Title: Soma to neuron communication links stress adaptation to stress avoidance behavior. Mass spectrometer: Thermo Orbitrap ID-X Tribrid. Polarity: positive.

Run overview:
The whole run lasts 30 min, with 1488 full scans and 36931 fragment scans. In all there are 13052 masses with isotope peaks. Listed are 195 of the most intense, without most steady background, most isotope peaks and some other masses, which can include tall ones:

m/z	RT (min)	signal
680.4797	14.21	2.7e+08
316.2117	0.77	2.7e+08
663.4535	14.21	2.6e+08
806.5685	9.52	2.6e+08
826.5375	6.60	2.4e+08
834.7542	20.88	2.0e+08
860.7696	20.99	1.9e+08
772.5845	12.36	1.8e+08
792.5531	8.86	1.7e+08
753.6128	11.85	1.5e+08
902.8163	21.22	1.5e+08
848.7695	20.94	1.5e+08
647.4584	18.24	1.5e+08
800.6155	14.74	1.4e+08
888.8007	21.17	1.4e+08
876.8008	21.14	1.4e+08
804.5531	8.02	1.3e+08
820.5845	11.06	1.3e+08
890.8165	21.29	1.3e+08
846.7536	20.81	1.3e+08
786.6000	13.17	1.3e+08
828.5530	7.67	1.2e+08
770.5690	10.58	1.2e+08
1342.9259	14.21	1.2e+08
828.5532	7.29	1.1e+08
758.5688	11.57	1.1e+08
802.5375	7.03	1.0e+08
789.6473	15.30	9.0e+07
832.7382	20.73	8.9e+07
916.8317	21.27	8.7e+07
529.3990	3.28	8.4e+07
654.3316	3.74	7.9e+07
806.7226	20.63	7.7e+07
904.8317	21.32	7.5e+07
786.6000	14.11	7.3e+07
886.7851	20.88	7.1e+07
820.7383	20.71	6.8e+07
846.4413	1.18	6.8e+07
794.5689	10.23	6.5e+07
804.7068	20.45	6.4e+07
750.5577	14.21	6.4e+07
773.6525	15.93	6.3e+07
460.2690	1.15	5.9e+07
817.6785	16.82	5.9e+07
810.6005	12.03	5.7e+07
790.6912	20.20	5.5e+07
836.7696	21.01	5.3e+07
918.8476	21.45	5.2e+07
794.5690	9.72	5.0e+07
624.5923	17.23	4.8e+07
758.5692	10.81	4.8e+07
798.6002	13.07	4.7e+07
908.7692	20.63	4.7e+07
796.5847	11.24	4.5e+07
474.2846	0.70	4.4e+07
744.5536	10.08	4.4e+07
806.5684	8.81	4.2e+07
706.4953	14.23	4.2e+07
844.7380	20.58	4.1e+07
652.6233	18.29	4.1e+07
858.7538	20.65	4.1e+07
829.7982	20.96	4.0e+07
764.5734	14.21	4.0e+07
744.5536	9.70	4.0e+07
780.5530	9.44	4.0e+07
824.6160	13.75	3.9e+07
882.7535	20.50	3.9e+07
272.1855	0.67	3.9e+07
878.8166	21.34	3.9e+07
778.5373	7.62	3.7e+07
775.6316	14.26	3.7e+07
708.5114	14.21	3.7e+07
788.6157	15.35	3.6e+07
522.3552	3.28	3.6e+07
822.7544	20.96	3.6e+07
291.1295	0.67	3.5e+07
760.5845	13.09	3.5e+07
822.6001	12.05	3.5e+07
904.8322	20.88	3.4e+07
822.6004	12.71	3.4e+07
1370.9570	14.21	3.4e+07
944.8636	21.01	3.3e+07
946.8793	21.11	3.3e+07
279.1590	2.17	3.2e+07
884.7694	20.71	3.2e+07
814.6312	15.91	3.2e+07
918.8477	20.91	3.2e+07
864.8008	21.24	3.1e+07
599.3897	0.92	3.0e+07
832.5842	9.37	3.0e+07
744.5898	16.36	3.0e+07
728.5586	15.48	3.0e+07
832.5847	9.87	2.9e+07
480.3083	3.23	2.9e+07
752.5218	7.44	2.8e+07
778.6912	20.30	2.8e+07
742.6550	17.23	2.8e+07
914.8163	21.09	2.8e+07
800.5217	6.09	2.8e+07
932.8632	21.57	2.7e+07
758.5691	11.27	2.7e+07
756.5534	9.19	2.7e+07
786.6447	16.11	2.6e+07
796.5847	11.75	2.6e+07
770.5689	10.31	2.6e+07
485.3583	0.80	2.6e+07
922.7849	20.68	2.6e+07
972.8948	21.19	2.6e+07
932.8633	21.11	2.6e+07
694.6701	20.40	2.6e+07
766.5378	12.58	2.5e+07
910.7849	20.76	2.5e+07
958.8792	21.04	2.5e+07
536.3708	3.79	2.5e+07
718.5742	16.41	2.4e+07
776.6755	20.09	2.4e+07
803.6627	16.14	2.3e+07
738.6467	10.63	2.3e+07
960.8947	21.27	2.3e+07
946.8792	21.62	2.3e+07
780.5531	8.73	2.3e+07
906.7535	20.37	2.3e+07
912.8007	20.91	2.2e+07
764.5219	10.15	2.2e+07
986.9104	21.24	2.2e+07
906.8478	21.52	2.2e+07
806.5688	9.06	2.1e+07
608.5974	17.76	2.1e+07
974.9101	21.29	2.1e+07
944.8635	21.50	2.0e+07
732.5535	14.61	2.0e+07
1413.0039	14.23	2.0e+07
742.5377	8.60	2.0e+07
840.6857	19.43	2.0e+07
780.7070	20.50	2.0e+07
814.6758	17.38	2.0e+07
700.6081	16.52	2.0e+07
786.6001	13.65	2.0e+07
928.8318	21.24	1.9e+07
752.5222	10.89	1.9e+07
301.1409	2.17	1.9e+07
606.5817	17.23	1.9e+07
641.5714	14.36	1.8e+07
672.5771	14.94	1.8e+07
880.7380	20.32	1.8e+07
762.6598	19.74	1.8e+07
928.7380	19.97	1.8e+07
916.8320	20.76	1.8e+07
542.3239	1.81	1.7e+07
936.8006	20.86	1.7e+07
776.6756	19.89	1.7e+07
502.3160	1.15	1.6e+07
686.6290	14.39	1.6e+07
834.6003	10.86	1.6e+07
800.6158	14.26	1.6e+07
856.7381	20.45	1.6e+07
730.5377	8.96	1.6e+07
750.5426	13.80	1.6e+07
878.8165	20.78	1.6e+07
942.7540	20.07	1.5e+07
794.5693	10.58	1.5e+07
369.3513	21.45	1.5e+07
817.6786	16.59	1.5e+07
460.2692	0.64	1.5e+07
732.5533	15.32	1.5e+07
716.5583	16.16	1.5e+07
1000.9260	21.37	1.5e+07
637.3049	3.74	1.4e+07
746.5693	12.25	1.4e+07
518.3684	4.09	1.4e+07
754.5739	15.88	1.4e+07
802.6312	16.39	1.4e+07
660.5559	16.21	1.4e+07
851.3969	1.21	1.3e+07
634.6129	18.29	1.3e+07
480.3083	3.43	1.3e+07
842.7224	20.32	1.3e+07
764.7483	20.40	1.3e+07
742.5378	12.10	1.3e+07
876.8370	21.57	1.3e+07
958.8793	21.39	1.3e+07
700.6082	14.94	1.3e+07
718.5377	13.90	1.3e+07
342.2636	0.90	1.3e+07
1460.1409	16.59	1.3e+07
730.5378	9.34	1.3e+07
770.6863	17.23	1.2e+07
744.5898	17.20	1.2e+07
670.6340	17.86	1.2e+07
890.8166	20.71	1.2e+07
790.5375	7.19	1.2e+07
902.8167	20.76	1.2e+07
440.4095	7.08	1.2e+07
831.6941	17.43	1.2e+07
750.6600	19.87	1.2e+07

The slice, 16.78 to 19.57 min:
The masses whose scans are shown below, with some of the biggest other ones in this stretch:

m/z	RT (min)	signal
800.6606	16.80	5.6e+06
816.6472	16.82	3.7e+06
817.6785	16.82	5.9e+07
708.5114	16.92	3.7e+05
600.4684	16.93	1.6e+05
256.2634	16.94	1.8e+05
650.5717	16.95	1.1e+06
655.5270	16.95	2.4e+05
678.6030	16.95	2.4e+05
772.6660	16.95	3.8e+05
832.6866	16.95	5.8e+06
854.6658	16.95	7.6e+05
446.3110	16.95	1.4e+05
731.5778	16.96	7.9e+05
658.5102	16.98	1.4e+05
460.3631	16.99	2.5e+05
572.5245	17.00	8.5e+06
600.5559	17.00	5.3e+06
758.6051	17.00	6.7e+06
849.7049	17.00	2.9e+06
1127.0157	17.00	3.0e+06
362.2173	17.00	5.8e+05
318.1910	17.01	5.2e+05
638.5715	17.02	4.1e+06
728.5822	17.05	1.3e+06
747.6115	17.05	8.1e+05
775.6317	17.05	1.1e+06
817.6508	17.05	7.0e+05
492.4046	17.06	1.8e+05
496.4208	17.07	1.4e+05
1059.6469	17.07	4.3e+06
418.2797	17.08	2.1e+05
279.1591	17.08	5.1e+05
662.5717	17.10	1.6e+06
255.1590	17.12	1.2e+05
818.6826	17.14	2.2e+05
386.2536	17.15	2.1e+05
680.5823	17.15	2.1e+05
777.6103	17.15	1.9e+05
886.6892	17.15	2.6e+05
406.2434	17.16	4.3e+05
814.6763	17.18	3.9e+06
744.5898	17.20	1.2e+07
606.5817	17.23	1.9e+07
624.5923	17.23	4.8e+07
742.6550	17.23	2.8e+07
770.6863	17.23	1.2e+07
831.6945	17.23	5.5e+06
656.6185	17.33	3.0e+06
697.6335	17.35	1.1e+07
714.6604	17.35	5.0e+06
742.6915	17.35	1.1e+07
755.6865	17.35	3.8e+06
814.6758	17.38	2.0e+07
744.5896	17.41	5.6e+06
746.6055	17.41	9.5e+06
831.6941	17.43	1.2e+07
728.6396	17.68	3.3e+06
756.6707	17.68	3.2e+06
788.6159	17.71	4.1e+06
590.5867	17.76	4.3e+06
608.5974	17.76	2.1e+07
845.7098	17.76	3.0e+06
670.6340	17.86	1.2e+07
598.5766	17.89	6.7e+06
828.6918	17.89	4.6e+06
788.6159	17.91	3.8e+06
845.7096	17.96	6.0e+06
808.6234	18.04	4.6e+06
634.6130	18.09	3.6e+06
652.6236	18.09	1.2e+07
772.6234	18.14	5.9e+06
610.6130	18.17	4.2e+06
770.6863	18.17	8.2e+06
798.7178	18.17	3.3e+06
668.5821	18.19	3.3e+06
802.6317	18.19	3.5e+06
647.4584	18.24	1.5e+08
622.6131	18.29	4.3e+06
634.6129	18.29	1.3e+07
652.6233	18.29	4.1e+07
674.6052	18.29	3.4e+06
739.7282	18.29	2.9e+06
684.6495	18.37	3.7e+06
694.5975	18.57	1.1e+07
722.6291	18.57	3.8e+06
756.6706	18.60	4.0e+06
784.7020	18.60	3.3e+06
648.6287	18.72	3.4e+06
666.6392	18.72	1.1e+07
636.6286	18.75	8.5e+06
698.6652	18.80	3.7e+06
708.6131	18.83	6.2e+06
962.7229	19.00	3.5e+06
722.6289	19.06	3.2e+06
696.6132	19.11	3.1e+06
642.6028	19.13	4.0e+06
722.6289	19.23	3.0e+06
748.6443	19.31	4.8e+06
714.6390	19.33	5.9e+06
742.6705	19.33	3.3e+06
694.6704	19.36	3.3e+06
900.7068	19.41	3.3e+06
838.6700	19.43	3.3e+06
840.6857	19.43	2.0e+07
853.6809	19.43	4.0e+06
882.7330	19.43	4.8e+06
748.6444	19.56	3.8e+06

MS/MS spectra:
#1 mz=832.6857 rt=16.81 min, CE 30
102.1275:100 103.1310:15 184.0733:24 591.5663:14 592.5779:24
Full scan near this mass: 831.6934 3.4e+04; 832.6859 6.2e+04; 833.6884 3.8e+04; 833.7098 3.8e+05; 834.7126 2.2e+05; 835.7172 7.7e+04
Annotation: C47H94NO10+; most likely C47H93NO10 as [M+H]+. No structure assigned. A better scan would help confirm this.
Peaks: 102.1275 C6H16N+

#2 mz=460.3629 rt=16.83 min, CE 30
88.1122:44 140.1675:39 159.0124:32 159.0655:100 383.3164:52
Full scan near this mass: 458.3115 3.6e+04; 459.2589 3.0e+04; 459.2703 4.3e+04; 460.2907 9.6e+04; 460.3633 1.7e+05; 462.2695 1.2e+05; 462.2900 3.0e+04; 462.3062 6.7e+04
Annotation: Best ion formula, uncertain: C25H50NO6+. Class: Glycerolipids.
Peaks: 159.0655 C7H11O4+

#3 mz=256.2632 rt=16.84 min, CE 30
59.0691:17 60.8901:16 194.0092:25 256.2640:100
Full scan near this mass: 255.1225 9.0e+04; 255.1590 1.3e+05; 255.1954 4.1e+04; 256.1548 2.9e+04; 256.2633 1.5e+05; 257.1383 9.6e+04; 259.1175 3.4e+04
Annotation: Best ion formula, uncertain: C16H34NO+. Possibly formed in the source.

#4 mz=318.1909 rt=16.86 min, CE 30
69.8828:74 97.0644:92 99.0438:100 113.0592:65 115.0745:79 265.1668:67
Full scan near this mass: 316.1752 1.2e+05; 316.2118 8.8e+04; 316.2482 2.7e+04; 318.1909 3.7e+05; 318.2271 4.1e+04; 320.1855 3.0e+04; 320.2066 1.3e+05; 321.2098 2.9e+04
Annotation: Ion formula C15H28NO6+; adduct and structure open. A better scan would help confirm this.
Peaks: 97.0644 C6H9O+; 99.0438 C5H7O2+; 113.0592 C6H9O2+; 115.0745 C6H11O2+; 265.1668 C15H23NO3+•

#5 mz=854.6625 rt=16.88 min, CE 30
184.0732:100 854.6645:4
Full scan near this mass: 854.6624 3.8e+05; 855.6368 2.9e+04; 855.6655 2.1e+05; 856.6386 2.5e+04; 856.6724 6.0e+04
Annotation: Appears at about the same time as scan 1, and the two masses fit one molecule, C47H93NO10, as [M+H]+ there and [M+Na]+ here. Going by this scan only: Best ion formula, uncertain: C49H93NO8P+.
Peaks: 184.0732 C5H15NO4P+; 854.6645 C49H93NO8P+ (precursor)

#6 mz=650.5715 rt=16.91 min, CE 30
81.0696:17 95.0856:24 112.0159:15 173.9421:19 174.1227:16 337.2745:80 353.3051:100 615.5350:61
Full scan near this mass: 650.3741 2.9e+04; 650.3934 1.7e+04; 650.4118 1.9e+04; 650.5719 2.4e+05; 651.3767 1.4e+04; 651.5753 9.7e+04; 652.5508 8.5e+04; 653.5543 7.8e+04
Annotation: Level 3: DG 18:2_19:1 | C40H72O5 | [M+NH4]+.
Peaks: 81.0696 C6H9+; 95.0856 C7H11+; 112.0159 C5H4O3+•; 353.3051 C22H41O3+; 615.5350 C40H71O4+

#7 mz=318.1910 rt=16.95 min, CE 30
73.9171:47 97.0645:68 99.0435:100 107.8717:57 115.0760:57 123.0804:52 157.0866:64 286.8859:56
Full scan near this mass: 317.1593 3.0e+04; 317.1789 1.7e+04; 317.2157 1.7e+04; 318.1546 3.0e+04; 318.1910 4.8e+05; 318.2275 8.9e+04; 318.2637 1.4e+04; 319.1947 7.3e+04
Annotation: Best ion formula, uncertain: C15H28NO6+.
Peaks: 97.0645 C6H9O+; 99.0435 C5H7O2+; 115.0760 C6H11O2+; 123.0804 C8H11O+; 157.0866 C8H13O3+

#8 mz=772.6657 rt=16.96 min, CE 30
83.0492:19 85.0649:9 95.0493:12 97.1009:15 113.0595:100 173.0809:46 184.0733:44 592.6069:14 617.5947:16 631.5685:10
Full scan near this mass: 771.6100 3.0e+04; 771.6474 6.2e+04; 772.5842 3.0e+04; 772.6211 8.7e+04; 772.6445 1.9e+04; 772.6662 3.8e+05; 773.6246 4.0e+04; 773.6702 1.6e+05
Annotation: By mass alone: 173.0809 C8H13O4+, 113.0595 C6H9O2+, 97.1009 C7H13+, 95.0493 C6H7O+, 85.0649 C5H9O+, 83.0492 C5H7O+. No confident formula. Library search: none.

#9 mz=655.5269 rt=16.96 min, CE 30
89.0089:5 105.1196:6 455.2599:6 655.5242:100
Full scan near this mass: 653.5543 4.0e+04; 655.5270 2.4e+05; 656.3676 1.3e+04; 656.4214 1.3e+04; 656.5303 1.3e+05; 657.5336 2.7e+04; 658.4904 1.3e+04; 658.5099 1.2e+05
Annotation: Comes out with scan 6, and together they fit one molecule, C40H72O5, as [M+NH4]+ there and [M+Na]+ here. So this ion is probably C40H72NaO5+.

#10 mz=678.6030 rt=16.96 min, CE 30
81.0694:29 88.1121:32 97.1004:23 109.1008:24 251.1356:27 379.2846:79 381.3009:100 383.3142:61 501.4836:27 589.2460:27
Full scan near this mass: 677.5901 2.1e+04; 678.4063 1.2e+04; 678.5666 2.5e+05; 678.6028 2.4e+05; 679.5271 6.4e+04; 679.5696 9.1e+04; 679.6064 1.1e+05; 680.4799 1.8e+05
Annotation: Best ion formula, uncertain: C42H80NO5+. The spectrum may be mixed.
Peaks: 81.0694 C6H9+; 97.1004 C7H13+; 109.1008 C8H13+; 379.2846 C23H39O4+; 383.3142 C23H43O4+

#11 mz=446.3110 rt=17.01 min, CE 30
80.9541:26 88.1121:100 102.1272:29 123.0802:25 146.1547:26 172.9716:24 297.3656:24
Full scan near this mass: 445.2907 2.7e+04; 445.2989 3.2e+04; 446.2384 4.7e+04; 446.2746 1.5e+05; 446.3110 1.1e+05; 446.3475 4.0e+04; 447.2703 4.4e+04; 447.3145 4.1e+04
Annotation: Ranked ion formulas (unconfirmed): C23H44NO7+ 0.60. Assuming C23H44NO7+: assigned ions: 123.0802 C8H11O+, 102.1272 C6H16N+, 88.1121 C5H14N+. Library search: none. The spectrum may be mixed.

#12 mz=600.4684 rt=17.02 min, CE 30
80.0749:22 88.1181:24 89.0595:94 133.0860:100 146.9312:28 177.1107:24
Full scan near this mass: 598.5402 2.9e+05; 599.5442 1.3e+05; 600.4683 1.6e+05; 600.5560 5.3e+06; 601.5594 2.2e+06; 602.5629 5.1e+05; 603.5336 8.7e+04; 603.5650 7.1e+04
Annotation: [M+NH4]+ of C30H62O10; a weak lead is Polidocanol, CCCCCCCCCCCCOCCOCCOCCOCCOCCOCCOCCOCCOCCO or something close to it. A better scan would help confirm this. The spectrum may be mixed.
Peaks: 89.0595 C4H9O2+; 133.0860 C6H13O3+

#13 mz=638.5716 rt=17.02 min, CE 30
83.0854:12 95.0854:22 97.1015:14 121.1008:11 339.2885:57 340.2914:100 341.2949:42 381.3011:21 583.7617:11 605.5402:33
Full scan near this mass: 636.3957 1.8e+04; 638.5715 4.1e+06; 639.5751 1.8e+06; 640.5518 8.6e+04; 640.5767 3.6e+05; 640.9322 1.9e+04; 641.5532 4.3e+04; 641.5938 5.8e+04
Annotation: Ion formula C39H76NO5+; adduct and structure open.

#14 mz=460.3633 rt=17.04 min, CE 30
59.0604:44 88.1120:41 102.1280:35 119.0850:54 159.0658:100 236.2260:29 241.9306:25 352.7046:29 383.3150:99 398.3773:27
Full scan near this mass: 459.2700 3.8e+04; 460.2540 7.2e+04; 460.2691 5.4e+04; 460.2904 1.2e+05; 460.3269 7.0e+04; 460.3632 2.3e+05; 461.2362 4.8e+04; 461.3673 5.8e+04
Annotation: Ion formula C25H50NO6+; adduct and structure open. A better scan would help confirm this. The spectrum may be mixed.
Peaks: 119.0850 C9H11+; 159.0658 C7H11O4+; 383.3150 C23H43O4+

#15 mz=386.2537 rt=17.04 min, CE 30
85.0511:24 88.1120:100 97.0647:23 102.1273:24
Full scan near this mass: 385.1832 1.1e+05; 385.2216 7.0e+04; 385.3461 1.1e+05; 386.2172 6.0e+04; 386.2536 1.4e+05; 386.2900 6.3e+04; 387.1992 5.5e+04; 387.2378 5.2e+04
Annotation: Best ion formula, uncertain: C20H36NO6+. This ion alone may not settle the call. The spectrum may be mixed.
Peaks: 88.1120 C5H14N+; 97.0647 C6H9O+; 102.1273 C6H16N+

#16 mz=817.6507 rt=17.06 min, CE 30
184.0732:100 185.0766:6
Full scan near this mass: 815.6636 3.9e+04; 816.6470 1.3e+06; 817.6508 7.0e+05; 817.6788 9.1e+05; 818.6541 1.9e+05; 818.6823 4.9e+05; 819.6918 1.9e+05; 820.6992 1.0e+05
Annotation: [M+H]+ of PC 38:1, C46H90NO8P. The selected precursor is its M+1 isotope peak. The spectrum may be mixed.

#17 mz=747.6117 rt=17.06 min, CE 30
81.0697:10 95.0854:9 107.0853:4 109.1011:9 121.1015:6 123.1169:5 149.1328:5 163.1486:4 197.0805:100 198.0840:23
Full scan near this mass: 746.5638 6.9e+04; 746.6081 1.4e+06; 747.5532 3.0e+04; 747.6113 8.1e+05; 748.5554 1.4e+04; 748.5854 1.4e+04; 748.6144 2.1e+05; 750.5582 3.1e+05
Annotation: Tentatively ubiquinol-8, COc1c(O)c(C)c(CC=C(C)CCC=C(C)CCC=C(C)CCC=C(C)CCC=C(C)CCC=C(C)CCC=C(C)CCC=C(C)C)c(O)c1OC (C49H76O4, [M+NH4]+). The selected precursor is its M+1 isotope peak.

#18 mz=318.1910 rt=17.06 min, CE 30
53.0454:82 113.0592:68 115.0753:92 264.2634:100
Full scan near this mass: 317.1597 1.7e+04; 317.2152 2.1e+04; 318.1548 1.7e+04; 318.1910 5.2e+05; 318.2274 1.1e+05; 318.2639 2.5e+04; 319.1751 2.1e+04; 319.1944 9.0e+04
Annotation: Ion formula C15H28NO6+; adduct and structure open. A better scan would help confirm this. Much of the strong signal is not assigned to this ion.

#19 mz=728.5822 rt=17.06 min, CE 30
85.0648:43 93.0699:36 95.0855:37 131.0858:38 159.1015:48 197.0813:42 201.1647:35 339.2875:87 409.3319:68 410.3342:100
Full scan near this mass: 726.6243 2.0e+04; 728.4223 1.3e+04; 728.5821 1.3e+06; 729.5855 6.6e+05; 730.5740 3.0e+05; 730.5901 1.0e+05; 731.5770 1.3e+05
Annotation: Ion formula C45H78NO6+; adduct and structure open. Class: Glycerolipids.
Peaks: 85.0648 C5H9O+; 93.0699 C7H9+; 95.0855 C7H11+; 131.0858 C10H11+; 159.1015 C8H15O3+; 197.0813 C10H13O4+; 409.3319 C28H43NO+•

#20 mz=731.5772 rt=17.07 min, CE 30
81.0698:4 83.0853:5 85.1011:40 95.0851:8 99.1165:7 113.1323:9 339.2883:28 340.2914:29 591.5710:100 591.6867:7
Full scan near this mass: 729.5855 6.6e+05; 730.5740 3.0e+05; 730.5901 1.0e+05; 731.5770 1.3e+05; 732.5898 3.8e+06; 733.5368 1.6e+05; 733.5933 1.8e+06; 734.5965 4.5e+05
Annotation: Ion formula C41H81NO7P+; adduct and structure open. Class: Glycerophospholipids. The selected precursor is its M+1 isotope peak.

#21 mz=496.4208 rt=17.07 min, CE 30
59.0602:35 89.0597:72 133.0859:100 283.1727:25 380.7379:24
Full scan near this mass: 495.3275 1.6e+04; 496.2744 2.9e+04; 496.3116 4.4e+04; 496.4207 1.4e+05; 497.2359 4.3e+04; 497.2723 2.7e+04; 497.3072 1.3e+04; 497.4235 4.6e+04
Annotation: Best ion formula, uncertain: C26H58NO7+.
Ranked candidates for C26H54O7 [M+NH4]+: 3,6,9,12,15,18-Hexaoxadotriacontan-1-ol, CCCCCCCCCCCCCCOCCOCCOCCOCCOCCOCCO (18%); not listed (82%)

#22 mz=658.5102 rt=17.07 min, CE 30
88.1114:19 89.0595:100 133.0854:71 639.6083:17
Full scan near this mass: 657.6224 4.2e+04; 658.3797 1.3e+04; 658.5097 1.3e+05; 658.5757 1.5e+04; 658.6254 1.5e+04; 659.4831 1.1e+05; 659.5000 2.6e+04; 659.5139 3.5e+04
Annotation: C33H72NO11+; most likely C33H68O11 as [M+NH4]+. No structure assigned.
Peaks: 89.0595 C4H9O2+; 133.0854 C6H13O3+
Ranked candidates for C33H68O11 [M+NH4]+: C13-Alcohol-10-ethoxylate, CCCCCCCCCCCCCOCCOCCOCCOCCOCCOCCOCCOCCOCCOCCO (18%); not listed (82%)

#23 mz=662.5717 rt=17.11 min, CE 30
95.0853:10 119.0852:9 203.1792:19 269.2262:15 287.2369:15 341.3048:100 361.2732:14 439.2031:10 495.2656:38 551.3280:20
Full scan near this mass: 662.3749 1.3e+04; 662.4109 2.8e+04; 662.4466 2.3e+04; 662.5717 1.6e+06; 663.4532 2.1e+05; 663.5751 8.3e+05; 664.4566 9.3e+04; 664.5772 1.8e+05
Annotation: [M+NH4]+ of DG 18:0_20:4, C41H72O5 (rule-based lipid annotation).
Peaks: 95.0853 C7H11+; 119.0852 C9H11+; 203.1792 C15H23+; 269.2262 C20H29+; 287.2369 C20H31O+; 341.3048 C21H41O3+; 361.2732 C23H37O3+

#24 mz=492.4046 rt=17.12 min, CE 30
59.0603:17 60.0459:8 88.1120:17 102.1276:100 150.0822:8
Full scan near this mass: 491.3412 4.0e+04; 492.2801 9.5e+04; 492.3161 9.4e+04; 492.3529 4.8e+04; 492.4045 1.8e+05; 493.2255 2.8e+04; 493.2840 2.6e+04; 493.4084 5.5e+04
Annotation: Best ion formula, uncertain: C30H54NO4+. The spectrum may be mixed.
Peaks: 88.1120 C5H14N+; 102.1276 C6H16N+

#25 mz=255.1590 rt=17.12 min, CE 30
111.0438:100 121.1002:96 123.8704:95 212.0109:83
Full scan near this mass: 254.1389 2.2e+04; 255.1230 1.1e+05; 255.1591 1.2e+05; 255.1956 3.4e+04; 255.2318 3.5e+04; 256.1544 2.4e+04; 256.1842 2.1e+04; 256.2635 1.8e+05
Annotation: Best ion formula, uncertain: C14H23O4+. A better scan would help confirm this. The spectrum may be mixed.
Peaks: 111.0438 C6H7O2+; 121.1002 C9H13+

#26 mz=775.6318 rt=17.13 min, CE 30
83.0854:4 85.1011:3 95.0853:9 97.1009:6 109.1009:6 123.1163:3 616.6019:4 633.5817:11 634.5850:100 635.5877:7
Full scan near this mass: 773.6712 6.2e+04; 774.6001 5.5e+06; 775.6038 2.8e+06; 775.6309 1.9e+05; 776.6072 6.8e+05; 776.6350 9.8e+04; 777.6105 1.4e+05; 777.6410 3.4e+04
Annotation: Best ion formula, uncertain: C43H88N2O7P+. The spectrum may be mixed.

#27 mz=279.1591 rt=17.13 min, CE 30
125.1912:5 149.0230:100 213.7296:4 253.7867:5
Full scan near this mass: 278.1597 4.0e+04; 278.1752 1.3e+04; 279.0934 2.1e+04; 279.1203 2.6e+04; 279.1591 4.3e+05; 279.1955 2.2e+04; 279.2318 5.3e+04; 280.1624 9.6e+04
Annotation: [M+H]+ of C16H22O4; a weak lead is Dibutyl phthalate, CCCCOC(=O)c1ccccc1C(=O)OCCCC or something close to it. Class: Benzene and substituted derivatives. A better scan would help confirm this.
Peaks: 149.0230 C8H5O3+
Ranked candidates for C16H22O4 [M+H]+: Dibutyl phthalate, CCCCOC(=O)c1ccccc1C(=O)OCCCC (29%); Diisobutyl phthalate, CC(C)COC(=O)c1ccccc1C(=O)OCC(C)C (8%); Octyl hydrogen phthalate, CCCCCCCCOC(=O)c1ccccc1C(=O)O (6%); not listed (57%)

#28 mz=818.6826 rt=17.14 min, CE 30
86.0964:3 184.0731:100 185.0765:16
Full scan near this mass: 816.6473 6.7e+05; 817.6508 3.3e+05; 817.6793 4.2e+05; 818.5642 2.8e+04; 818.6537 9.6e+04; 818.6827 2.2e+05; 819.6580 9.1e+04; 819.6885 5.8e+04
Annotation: Likely the lipid PC O-38:2 (C46H90NO7P, [M+NH4]+). The selected precursor is its M+1 isotope peak.

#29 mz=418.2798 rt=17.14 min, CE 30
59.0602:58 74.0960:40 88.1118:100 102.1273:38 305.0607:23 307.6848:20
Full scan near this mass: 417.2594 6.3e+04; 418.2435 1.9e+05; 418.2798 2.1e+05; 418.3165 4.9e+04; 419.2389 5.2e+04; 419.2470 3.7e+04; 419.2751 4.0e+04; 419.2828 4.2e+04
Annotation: By mass alone: 102.1273 C6H16N+, 88.1118 C5H14N+, 74.0960 C4H12N+, 59.0602 C2H7N2+. No confident formula. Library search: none. The spectrum may be mixed.

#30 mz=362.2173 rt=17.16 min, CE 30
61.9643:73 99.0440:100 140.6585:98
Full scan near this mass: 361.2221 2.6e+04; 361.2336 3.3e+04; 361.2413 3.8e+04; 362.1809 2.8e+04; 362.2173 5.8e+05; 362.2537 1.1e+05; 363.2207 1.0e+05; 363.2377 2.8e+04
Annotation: Best ion formula, uncertain: C17H32NO7+. A better scan would help confirm this. Much of the strong signal is not assigned to this ion.

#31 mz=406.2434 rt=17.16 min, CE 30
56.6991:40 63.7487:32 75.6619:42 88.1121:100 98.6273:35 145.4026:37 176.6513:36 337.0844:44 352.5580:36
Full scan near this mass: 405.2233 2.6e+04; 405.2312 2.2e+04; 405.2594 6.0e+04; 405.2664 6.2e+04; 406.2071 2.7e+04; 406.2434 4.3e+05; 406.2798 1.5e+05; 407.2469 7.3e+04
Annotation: Best ion formula, uncertain: C19H36NO8+. A better scan would help confirm this. Much of the strong signal is not assigned to this ion.

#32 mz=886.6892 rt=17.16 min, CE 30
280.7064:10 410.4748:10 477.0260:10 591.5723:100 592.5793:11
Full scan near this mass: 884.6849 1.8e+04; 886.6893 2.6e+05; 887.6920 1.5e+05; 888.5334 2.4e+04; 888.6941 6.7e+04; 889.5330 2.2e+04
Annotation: Best ion formula, uncertain: C50H97NO9P+. A better scan would help confirm this.

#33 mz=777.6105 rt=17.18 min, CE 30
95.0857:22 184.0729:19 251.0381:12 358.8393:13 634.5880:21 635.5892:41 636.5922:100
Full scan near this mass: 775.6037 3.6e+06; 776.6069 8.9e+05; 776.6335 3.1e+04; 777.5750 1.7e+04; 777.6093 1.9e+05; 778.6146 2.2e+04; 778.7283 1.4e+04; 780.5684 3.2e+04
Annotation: Ion formula C42H86N2O8P+; adduct and structure open. This ion alone may not settle the call.
Peaks: 95.0857 C7H11+; 184.0729 C5H15NO4P+; 634.5880 C37H81NO4P+; 636.5922 C40H78NO4+

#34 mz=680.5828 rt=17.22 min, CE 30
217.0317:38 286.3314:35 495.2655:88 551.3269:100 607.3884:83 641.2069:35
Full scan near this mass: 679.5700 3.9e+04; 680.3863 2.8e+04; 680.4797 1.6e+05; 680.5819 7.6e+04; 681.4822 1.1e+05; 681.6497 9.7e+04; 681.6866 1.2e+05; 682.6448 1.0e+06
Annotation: Best ion formula, uncertain: C41H78NO6+. This ion alone may not settle the call. Much of the strong signal is not assigned to this ion. The spectrum may be mixed.

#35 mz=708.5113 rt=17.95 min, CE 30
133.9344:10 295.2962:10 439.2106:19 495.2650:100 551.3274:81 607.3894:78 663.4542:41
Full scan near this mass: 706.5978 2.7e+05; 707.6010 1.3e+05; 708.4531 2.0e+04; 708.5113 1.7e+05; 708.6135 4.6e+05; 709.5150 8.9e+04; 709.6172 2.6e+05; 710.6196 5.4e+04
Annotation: Ranked ion formulas (unconfirmed): C44H71NO4P+ 0.33. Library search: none. The spectrum may be mixed.

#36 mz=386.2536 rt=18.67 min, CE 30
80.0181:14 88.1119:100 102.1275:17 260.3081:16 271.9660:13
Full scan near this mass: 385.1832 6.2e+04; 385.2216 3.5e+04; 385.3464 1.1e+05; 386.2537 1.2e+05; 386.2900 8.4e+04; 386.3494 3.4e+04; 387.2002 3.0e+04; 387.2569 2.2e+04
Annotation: Best ion formula, uncertain: C20H36NO6+. A better scan would help confirm this. The spectrum may be mixed.
Peaks: 88.1119 C5H14N+; 102.1275 C6H16N+

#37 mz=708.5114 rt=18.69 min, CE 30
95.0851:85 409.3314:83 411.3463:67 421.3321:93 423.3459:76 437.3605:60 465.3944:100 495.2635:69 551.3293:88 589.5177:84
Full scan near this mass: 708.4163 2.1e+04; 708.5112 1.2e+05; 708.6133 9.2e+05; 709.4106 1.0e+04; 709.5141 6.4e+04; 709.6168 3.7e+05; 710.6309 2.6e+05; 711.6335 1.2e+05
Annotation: By mass alone: 95.0851 C7H11+. No confident formula. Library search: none. The spectrum may be mixed.

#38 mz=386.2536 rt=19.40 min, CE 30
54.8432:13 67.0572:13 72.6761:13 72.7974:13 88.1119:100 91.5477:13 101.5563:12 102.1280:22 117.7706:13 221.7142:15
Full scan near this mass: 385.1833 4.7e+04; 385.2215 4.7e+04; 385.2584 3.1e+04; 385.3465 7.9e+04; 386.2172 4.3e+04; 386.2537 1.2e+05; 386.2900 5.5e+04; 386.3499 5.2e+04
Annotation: Best ion formula, uncertain: C20H36NO6+. The spectrum may be mixed.
Peaks: 88.1119 C5H14N+; 102.1280 C6H16N+

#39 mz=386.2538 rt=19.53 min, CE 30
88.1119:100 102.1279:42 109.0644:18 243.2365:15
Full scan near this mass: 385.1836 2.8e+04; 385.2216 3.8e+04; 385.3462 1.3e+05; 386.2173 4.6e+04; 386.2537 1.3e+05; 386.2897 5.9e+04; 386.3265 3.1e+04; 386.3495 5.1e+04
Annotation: Best ion formula, uncertain: C20H36NO6+. A better scan would help confirm this. The spectrum may be mixed.
Peaks: 88.1119 C5H14N+; 102.1279 C6H16N+; 109.0644 C7H9O+

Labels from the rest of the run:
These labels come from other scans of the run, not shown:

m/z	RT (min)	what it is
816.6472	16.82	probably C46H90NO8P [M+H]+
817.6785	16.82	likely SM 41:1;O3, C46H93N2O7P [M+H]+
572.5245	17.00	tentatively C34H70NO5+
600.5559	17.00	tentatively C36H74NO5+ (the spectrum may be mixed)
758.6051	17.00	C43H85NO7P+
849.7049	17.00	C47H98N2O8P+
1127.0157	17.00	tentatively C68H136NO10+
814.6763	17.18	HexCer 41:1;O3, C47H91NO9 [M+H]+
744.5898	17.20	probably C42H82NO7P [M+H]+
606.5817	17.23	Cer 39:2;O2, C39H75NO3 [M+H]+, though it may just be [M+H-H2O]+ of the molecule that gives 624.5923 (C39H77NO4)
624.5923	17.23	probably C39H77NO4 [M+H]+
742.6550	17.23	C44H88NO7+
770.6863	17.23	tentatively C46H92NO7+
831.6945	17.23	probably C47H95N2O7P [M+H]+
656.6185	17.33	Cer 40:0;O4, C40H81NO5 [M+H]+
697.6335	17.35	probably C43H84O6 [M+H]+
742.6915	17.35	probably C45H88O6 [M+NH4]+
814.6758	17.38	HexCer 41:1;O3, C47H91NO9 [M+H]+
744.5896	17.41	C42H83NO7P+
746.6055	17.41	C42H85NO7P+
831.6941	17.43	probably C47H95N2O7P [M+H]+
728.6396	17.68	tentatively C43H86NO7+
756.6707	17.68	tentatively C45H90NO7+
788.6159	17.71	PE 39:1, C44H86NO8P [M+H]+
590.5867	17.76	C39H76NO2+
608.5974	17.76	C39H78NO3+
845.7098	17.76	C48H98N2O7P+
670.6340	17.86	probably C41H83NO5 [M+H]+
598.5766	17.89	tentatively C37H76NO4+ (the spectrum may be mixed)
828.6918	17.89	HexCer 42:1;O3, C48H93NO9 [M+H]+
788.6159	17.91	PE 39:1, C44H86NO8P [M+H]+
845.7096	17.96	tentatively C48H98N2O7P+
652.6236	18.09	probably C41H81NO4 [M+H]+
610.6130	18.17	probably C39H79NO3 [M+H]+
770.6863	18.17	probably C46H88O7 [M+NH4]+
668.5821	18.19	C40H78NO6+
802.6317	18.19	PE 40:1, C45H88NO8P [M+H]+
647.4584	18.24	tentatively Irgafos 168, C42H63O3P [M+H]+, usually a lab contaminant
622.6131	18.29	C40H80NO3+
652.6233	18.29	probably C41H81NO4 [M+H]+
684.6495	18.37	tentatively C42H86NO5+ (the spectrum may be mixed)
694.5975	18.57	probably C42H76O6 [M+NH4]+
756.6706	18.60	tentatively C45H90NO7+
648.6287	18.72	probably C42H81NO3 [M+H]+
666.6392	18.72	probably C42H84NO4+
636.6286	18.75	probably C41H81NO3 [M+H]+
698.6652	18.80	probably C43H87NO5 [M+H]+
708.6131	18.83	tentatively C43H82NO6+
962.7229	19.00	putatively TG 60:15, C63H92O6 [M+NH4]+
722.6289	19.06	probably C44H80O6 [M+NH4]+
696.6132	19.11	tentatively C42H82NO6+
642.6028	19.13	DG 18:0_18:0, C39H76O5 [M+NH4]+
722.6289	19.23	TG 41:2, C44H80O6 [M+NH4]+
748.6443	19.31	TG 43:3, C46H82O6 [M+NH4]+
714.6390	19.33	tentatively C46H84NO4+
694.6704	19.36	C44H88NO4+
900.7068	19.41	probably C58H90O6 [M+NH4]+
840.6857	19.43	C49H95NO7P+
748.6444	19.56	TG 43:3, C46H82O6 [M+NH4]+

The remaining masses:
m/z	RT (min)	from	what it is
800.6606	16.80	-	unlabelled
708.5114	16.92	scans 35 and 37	unlabelled
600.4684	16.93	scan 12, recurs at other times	tentatively Polidocanol or an isomer, C30H62O10 [M+NH4]+ (the spectrum may be mixed), usually a lab contaminant (perhaps background, or a peak's tail)
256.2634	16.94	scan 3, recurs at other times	tentatively C16H34NO+ (perhaps background, or a peak's tail)
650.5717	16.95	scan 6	DG 18:2_19:1, C40H72O5 [M+NH4]+
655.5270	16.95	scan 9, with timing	probably [M+Na]+ of the molecule that gives 650.5717 (DG 18:2_19:1)
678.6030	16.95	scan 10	tentatively C42H80NO5+ (the spectrum may be mixed)
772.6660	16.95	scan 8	unlabelled
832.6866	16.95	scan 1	probably C47H93NO10 [M+H]+
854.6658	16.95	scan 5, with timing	tentatively C49H93NO8P+, though it may just be [M+Na]+ of the molecule that gives 832.6866 (C47H93NO10)
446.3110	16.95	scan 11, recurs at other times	unlabelled (perhaps background, or a peak's tail)
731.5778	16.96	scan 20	perhaps an isotope peak of C41H81NO7P+
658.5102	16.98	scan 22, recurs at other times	probably C33H68O11 [M+NH4]+ (perhaps background, or a peak's tail)
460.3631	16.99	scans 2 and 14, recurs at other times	tentatively C25H50NO6+ (perhaps background, or a peak's tail)
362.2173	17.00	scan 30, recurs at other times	tentatively C17H32NO7+ (the spectrum may be mixed) (perhaps background, or a peak's tail)
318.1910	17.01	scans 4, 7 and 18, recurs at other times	probably C15H28NO6+ (perhaps background, or a peak's tail)
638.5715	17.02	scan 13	probably C39H76NO5+
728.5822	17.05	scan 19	C45H78NO6+
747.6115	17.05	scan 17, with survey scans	probably an isotope peak of 746.6082
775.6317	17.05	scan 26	tentatively C43H88N2O7P+ (the spectrum may be mixed)
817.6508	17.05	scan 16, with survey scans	probably an isotope peak of 816.6472
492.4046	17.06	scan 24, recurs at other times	tentatively C30H54NO4+ (the spectrum may be mixed) (perhaps background, or a peak's tail)
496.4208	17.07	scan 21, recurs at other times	tentatively C26H58NO7+ (perhaps background, or a peak's tail)
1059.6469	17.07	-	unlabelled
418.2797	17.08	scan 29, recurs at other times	unlabelled (perhaps background, or a peak's tail)
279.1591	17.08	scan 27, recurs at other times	tentatively Dibutyl phthalate or an isomer, C16H22O4 [M+H]+, usually a lab contaminant (perhaps background, or a peak's tail)
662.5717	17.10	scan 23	DG 18:0_20:4, C41H72O5 [M+NH4]+
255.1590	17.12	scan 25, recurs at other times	tentatively C14H23O4+ (the spectrum may be mixed) (perhaps background, or a peak's tail)
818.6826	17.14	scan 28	perhaps an isotope peak of C46H94N2O7P+
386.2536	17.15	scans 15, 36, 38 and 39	tentatively C20H36NO6+ (the spectrum may be mixed)
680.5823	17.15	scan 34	tentatively C41H78NO6+ (the spectrum may be mixed)
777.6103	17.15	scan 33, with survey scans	probably an isotope peak of 774.6002, and not the ion that its scan alone suggests
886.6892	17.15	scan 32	tentatively C50H97NO9P+
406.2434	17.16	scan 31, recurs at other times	tentatively C19H36NO8+ (the spectrum may be mixed) (perhaps background, or a peak's tail)
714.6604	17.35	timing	probably [M+NH4]+ of the molecule that gives 697.6335 (C43H84O6)
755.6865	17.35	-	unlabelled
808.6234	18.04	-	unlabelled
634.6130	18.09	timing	probably [M+H-H2O]+ of the molecule that gives 652.6236 (C41H81NO4)
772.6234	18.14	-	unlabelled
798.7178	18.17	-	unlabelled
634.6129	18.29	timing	probably [M+H-H2O]+ of the molecule that gives 652.6233 (C41H81NO4)
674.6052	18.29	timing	probably [M+Na]+ of the molecule that gives 652.6233 (C41H81NO4)
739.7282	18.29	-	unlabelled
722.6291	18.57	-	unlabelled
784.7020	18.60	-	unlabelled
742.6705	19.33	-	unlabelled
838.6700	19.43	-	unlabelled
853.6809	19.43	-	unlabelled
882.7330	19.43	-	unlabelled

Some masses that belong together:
- At 16.95 min, 2 masses probably come from one molecule, DG 18:2_19:1 (C40H72O5): 650.5717 [M+NH4]+ and 655.5270 [M+Na]+.
- At 17.35 min, 2 masses probably come from one molecule, C43H84O6: 697.6335 [M+H]+ and 714.6604 [M+NH4]+.
- At 18.09 min, 2 masses probably come from one molecule, C41H81NO4: 652.6236 [M+H]+ and 634.6130 [M+H-H2O]+.
- At 18.29 min, 3 masses probably come from one molecule, C41H81NO4: 652.6233 [M+H]+, 674.6052 [M+Na]+ and 634.6129 [M+H-H2O]+.